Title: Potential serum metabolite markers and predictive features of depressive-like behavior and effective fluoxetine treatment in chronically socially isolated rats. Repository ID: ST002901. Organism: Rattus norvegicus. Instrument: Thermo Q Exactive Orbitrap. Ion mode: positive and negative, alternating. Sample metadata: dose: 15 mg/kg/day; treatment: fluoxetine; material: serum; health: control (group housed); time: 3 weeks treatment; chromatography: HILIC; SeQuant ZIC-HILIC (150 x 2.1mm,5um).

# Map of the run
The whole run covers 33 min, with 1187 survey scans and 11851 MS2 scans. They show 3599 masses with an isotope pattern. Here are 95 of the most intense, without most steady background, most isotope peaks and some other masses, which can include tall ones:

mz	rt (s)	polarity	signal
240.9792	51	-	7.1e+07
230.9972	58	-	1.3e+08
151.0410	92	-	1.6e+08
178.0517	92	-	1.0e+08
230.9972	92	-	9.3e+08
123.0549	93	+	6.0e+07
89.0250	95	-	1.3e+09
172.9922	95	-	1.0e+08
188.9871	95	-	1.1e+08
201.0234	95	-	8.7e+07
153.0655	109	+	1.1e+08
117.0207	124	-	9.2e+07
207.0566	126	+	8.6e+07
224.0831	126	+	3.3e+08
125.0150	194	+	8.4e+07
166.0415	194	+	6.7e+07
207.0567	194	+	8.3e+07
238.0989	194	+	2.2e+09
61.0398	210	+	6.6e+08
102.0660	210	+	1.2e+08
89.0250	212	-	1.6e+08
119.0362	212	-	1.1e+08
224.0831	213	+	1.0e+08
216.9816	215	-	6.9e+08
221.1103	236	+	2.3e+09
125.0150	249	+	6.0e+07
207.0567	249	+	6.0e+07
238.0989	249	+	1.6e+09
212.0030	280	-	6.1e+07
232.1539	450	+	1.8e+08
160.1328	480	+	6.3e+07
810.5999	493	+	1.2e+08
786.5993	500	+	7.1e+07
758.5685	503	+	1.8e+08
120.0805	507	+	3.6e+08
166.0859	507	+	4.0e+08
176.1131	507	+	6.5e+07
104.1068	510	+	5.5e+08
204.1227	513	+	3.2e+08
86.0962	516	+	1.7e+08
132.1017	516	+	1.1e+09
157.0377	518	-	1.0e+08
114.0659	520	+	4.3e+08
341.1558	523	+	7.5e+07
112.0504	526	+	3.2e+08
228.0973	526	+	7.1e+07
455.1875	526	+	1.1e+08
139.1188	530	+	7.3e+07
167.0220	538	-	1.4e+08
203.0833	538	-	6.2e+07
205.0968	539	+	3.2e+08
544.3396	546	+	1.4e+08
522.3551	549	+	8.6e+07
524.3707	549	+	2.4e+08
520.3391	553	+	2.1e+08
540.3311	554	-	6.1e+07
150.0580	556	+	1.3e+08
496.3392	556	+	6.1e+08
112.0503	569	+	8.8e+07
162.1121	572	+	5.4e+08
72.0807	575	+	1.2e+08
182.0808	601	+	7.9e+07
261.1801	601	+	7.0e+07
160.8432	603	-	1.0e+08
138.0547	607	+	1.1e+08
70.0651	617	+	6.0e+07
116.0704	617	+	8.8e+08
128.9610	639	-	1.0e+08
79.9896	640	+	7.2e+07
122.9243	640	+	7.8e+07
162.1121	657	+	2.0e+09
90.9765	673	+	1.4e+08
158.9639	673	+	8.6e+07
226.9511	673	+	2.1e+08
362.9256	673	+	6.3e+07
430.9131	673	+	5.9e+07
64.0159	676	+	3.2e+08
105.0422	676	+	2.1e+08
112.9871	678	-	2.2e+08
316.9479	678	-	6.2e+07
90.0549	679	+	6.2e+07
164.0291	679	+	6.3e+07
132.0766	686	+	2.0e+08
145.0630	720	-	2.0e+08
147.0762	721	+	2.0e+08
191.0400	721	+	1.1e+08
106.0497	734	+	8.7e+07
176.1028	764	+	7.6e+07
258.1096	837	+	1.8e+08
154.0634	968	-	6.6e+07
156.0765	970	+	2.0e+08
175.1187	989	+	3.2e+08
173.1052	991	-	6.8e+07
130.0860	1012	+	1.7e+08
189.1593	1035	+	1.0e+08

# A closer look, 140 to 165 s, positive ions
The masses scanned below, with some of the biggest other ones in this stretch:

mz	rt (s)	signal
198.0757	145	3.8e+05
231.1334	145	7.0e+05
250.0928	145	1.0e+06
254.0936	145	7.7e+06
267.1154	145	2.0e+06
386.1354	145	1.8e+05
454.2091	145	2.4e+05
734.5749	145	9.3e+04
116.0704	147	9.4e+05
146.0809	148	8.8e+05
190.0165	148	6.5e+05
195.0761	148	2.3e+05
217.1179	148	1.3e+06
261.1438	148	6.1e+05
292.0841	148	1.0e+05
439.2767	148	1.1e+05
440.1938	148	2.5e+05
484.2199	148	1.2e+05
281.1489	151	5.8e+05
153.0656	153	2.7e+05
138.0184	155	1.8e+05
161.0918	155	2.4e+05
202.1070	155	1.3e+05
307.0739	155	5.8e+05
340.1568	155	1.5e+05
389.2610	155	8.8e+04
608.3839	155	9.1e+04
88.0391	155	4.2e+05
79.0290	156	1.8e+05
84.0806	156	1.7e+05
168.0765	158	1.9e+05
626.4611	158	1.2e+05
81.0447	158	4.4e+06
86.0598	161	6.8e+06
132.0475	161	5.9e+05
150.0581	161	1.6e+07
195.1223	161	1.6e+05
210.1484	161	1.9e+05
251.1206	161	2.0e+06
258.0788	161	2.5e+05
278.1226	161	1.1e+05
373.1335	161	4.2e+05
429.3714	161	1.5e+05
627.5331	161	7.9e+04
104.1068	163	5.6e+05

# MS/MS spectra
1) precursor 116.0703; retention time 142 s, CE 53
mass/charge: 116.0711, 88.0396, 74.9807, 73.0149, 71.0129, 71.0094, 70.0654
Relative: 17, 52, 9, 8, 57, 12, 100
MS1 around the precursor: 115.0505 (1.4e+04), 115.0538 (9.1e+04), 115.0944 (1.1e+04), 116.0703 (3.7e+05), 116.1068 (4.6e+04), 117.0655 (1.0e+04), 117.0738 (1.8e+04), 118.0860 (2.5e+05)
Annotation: Neutral losses: C2H4 to 88.0396, C2H7N to 71.0129, CH2O2 to 70.0654. Assigned product ions: 88.0396 C3H6NO2+, 71.0129 C3H3O2+, 70.0654 C4H8N+. Ion C5H10NO2+, likely [M+H]+ of C5H9NO2; structure open.
Structure candidates for C5H9NO2 [M+H]+, most likely first:
Proline, O=C(O)C1CCCN1 0.39
something else 0.61

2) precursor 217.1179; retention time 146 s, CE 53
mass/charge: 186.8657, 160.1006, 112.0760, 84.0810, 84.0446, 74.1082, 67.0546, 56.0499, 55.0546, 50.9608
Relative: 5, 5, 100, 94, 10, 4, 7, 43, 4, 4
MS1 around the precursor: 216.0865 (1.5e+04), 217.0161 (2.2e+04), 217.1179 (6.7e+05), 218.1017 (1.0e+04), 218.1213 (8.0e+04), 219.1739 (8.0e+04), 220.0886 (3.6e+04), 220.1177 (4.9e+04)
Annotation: Assigned ions: 112.0760 C6H10NO+, 84.0810 C5H10N+, 56.0499 C3H6N+. Ion C9H17N2O4+, likely [M+H]+ of C9H16N2O4; structure open.
Structure candidates for C9H16N2O4 [M+H]+, most likely first:
2-acetamido-6-formamidohexanoic acid, CC(=O)NC(CCCCNC=O)C(=O)O (in silico) 0.15
2,5-Bis(acetylamino)pentanoic acid, CC(=O)NCCCC(NC(C)=O)C(=O)O 0.03
6-acetamido-2-formamidohexanoic acid, CC(=O)NCCCCC(NC=O)C(=O)O 0.03
something else 0.79

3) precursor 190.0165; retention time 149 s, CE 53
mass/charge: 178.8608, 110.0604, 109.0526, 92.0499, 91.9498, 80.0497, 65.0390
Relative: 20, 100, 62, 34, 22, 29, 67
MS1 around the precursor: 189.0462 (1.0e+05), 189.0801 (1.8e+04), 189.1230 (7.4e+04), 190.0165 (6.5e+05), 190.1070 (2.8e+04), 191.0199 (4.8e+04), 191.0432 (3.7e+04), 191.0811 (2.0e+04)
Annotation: Assigned ions: 110.0604 C6H8NO+, 92.0499 C6H6N+, 80.0497 C5H6N+, 65.0390 C5H5+. Ion C6H8NO4S+, likely [M+H]+ of C6H7NO4S; structure open. Likely class: Organic sulfuric acids and derivatives.
Structure candidates for C6H7NO4S [M+H]+, most likely first:
2-Aminophenyl sulfate, Nc1ccccc1OS(=O)(=O)O 0.16
4-aminophenyl hydrogen sulfate, Nc1ccc(OS(=O)(=O)O)cc1 0.05
something else 0.79

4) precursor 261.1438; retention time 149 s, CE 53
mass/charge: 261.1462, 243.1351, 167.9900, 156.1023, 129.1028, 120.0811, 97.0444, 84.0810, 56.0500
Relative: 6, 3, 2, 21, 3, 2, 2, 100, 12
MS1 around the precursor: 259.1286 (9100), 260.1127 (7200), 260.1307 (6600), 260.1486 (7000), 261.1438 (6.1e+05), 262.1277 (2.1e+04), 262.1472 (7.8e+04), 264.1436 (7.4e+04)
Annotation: Ion C11H21N2O5+, likely [M+H]+ of C11H20N2O5; structure open. Likely class: Carboxylic acids and derivatives.
Structure candidates for C11H20N2O5 [M+H]+, most likely first:
CC(=O)NC(CCCCNC(=O)C(C)O)C(=O)O (in silico) 0.13
something else 0.87

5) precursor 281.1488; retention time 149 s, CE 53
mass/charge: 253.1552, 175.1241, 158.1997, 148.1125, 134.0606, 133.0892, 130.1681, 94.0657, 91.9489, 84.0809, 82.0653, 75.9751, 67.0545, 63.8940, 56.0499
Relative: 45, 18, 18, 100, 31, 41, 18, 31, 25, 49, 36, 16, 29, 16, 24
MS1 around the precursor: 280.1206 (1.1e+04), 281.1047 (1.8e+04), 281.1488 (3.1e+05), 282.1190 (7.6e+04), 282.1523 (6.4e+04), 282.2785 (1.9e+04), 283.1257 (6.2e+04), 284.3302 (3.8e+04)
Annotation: Neutral losses: CO to 253.1552. Candidate ion formulas, none certain: C14H21N2O4+ 0.87. If right, neutral C14H20N2O4, [M+H]+. Under C14H21N2O4+: fragment formulas: 148.1125 C10H14N+, 84.0809 C5H10N+. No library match.

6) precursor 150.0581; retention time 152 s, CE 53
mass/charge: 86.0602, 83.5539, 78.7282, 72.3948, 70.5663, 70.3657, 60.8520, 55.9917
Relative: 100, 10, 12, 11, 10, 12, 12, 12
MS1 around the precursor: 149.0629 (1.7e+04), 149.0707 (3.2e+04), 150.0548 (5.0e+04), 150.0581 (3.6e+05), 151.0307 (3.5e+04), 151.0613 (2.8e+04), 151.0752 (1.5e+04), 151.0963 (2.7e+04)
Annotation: Ion C5H12NO2S+, likely [M+H]+ of C5H11NO2S; structure open. This scan alone may not settle the call.

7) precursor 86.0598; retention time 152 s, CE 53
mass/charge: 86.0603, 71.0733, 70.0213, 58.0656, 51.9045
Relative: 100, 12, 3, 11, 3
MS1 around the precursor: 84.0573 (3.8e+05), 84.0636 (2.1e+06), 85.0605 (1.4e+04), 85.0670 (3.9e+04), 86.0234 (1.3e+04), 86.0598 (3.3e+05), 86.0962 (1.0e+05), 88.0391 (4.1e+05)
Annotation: Comes out with scan 6, which has this ion among its fragments, so it may be a piece formed before the scan. From this scan alone: Neutral losses: CO to 58.0656. Ion formula probably C4H8NO+.

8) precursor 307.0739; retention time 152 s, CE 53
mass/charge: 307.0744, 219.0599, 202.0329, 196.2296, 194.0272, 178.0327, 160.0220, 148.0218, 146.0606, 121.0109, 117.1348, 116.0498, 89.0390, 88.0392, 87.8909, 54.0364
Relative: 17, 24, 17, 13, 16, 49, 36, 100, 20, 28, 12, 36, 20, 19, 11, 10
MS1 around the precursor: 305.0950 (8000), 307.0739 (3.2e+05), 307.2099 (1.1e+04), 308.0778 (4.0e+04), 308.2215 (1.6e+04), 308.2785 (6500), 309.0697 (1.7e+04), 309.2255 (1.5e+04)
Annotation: Neutral losses: C5H7NO3 to 178.0327. Ion formula probably C14H15N2O4S+. This scan alone may not settle the call.

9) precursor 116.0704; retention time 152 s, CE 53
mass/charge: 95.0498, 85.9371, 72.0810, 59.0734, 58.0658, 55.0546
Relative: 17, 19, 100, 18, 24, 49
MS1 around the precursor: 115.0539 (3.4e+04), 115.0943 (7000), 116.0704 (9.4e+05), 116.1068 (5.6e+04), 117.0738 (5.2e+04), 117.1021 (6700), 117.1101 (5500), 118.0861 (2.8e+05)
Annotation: Peaks explained: 72.0810 C4H10N+, 58.0658 C3H8N+, 55.0546 C4H7+. The ion is C5H10NO2+.

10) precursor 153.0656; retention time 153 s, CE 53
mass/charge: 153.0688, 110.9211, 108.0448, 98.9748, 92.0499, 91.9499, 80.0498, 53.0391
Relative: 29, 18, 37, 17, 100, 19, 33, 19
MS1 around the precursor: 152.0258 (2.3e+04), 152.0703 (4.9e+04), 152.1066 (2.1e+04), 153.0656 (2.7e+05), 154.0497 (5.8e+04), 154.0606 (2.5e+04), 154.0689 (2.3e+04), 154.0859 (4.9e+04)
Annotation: Neutral losses: CH3NO to 108.0448. Assigned product ions: 108.0448 C6H6NO+, 92.0499 C6H6N+, 80.0498 C5H6N+. [M+H]+ of C7H8N2O2, probably N1-Methyl-4-pyridone-3-carboxamide, Cn1ccc(=O)c(C(N)=O)c1.
Structure candidates for C7H8N2O2 [M+H]+, most likely first:
N1-Methyl-4-pyridone-3-carboxamide, Cn1ccc(=O)c(C(N)=O)c1 0.72
N1-Methyl-2-pyridone-5-carboxamide, Cn1cc(C(N)=O)ccc1=O 0.19
something else 0.09

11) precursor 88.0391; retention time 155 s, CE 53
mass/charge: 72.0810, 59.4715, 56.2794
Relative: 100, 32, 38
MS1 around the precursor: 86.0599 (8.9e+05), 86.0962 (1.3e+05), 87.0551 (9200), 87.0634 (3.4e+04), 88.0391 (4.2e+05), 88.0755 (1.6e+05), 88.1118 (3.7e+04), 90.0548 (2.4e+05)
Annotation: Ion formula probably C3H6NO2+. Possibly formed in the source. Much of the strong signal is not assigned to this ion.

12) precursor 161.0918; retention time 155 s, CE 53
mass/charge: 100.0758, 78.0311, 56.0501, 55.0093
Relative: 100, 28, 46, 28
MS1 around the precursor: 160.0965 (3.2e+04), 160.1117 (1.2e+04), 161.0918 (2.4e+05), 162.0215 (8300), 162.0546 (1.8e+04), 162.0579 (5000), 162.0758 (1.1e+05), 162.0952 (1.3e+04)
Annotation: Assigned product ions: 100.0758 C5H10NO+, 56.0501 C3H6N+. Ion C6H13N2O3+, likely [M+H]+ of C6H12N2O3; structure open.
Structure candidates for C6H12N2O3 [M+H]+, most likely first:
CC(=O)CN(CCCO)N=O (in silico) 0.06
5-(carbamoylamino)pentanoic acid, NC(=O)NCCCCC(=O)O 0.04
something else 0.90

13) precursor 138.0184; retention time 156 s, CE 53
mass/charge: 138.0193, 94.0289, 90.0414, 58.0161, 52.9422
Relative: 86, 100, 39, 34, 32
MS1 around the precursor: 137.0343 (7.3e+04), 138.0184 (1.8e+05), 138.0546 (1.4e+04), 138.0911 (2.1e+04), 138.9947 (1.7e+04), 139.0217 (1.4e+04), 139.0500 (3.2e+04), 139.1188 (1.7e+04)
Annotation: Neutral losses: CO2 to 94.0289. Ion formula probably C6H4NO3+.

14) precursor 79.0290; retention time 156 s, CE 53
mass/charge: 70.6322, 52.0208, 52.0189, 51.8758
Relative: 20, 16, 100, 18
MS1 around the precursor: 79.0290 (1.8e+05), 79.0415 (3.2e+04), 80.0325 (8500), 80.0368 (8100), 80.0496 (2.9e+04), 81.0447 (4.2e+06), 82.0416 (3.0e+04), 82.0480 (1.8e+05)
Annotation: Neutral losses: HCN to 52.0189. Ion C4H3N2+, likely [M+H]+ of C4H2N2; structure open.

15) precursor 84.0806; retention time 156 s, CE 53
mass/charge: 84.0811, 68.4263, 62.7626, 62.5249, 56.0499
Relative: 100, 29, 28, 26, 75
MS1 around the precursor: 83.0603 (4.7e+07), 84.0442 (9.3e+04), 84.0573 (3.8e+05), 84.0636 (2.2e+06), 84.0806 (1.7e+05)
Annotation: Neutral losses: C2H4 to 56.0499. The ion is C5H10N+. This scan alone may not settle the call. The spectrum may be mixed.

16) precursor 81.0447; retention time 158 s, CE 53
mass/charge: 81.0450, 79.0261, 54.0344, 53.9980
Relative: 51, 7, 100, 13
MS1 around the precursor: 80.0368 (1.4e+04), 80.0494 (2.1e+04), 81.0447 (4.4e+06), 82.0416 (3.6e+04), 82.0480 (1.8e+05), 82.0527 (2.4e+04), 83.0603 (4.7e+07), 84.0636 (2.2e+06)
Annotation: The ion is C4H5N2+.
Structure candidates for C4H4N2 [M+H]+, most likely first:
Pyrimidine, c1cncnc1 0.07
Pyrazine, c1cnccn1 0.07
something else 0.86

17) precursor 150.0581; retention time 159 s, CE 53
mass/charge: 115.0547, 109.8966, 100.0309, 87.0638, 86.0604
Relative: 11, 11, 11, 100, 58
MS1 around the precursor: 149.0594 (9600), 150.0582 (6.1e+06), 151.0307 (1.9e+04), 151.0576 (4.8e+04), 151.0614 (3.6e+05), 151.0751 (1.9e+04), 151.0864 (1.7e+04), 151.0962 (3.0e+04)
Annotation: Ion C5H12NO2S+, likely [M+H]+ of C5H11NO2S; structure open. Much of the strong signal is not assigned to this ion.

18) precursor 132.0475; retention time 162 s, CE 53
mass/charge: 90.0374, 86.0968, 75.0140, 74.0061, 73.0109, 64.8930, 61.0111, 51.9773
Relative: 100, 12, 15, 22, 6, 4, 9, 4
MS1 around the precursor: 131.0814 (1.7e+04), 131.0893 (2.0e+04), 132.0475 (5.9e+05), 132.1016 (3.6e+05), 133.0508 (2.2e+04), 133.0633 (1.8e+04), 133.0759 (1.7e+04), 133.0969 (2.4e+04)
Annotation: Assigned ions: 90.0374 C3H8NS+, 74.0061 C2H4NS+, 73.0109 C3H5S+, 61.0111 C2H5S+. The ion is C5H10NOS+.

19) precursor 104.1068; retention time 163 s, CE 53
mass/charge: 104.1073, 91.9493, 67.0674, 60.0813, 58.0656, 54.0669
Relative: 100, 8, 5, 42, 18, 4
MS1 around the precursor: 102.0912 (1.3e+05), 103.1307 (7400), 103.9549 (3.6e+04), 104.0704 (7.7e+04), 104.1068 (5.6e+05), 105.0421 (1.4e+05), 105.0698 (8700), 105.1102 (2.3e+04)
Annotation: Assigned ions: 60.0813 C3H10N+, 58.0656 C3H8N+. The ion is C5H14NO+.

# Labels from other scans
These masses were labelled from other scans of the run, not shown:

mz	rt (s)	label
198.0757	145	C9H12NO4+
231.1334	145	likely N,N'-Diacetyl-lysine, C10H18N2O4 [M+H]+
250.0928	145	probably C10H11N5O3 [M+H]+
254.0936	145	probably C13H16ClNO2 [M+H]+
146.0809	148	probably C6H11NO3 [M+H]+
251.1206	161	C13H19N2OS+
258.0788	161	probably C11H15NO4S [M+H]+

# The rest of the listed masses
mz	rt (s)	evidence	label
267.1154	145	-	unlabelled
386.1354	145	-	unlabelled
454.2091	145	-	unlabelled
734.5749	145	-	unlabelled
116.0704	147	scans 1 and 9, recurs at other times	probably C5H9NO2 [M+H]+ (perhaps background, or a peak's tail)
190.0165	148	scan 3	probably C6H7NO4S [M+H]+
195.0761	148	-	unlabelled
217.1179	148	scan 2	probably C9H16N2O4 [M+H]+
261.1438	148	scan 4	probably C11H20N2O5 [M+H]+
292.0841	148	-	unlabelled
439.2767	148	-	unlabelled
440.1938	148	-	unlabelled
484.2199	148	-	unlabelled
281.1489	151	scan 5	unlabelled
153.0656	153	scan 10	likely N1-Methyl-4-pyridone-3-carboxamide, C7H8N2O2 [M+H]+
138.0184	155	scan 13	tentatively C6H4NO3+
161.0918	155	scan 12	probably C6H12N2O3 [M+H]+
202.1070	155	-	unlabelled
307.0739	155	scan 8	tentatively C14H15N2O4S+
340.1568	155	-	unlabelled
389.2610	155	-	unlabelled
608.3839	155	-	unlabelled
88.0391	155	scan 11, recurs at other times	tentatively C3H6NO2+ (the spectrum may be mixed) (perhaps background, or a peak's tail)
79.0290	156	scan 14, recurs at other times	probably C4H2N2 [M+H]+ (perhaps background, or a peak's tail)
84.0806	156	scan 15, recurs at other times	probably C5H10N+ (the spectrum may be mixed) (perhaps background, or a peak's tail)
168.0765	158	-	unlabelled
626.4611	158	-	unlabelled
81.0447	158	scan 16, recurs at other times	C4H5N2+ (perhaps background, or a peak's tail)
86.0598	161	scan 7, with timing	C4H8NO+, probably an in-source fragment of the molecule that gives 150.0581 (C5H11NO2S)
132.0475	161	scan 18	C5H10NOS+
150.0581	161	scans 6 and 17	probably C5H11NO2S [M+H]+
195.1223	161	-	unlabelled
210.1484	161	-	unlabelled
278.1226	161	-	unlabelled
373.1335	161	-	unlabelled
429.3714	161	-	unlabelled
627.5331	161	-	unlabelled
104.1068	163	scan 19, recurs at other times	C5H14NO+ (perhaps background, or a peak's tail)

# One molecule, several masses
- At 161 s, 2 masses probably come from one molecule, C5H11NO2S: 150.0581 [M+H]+ and 86.0598 fragment.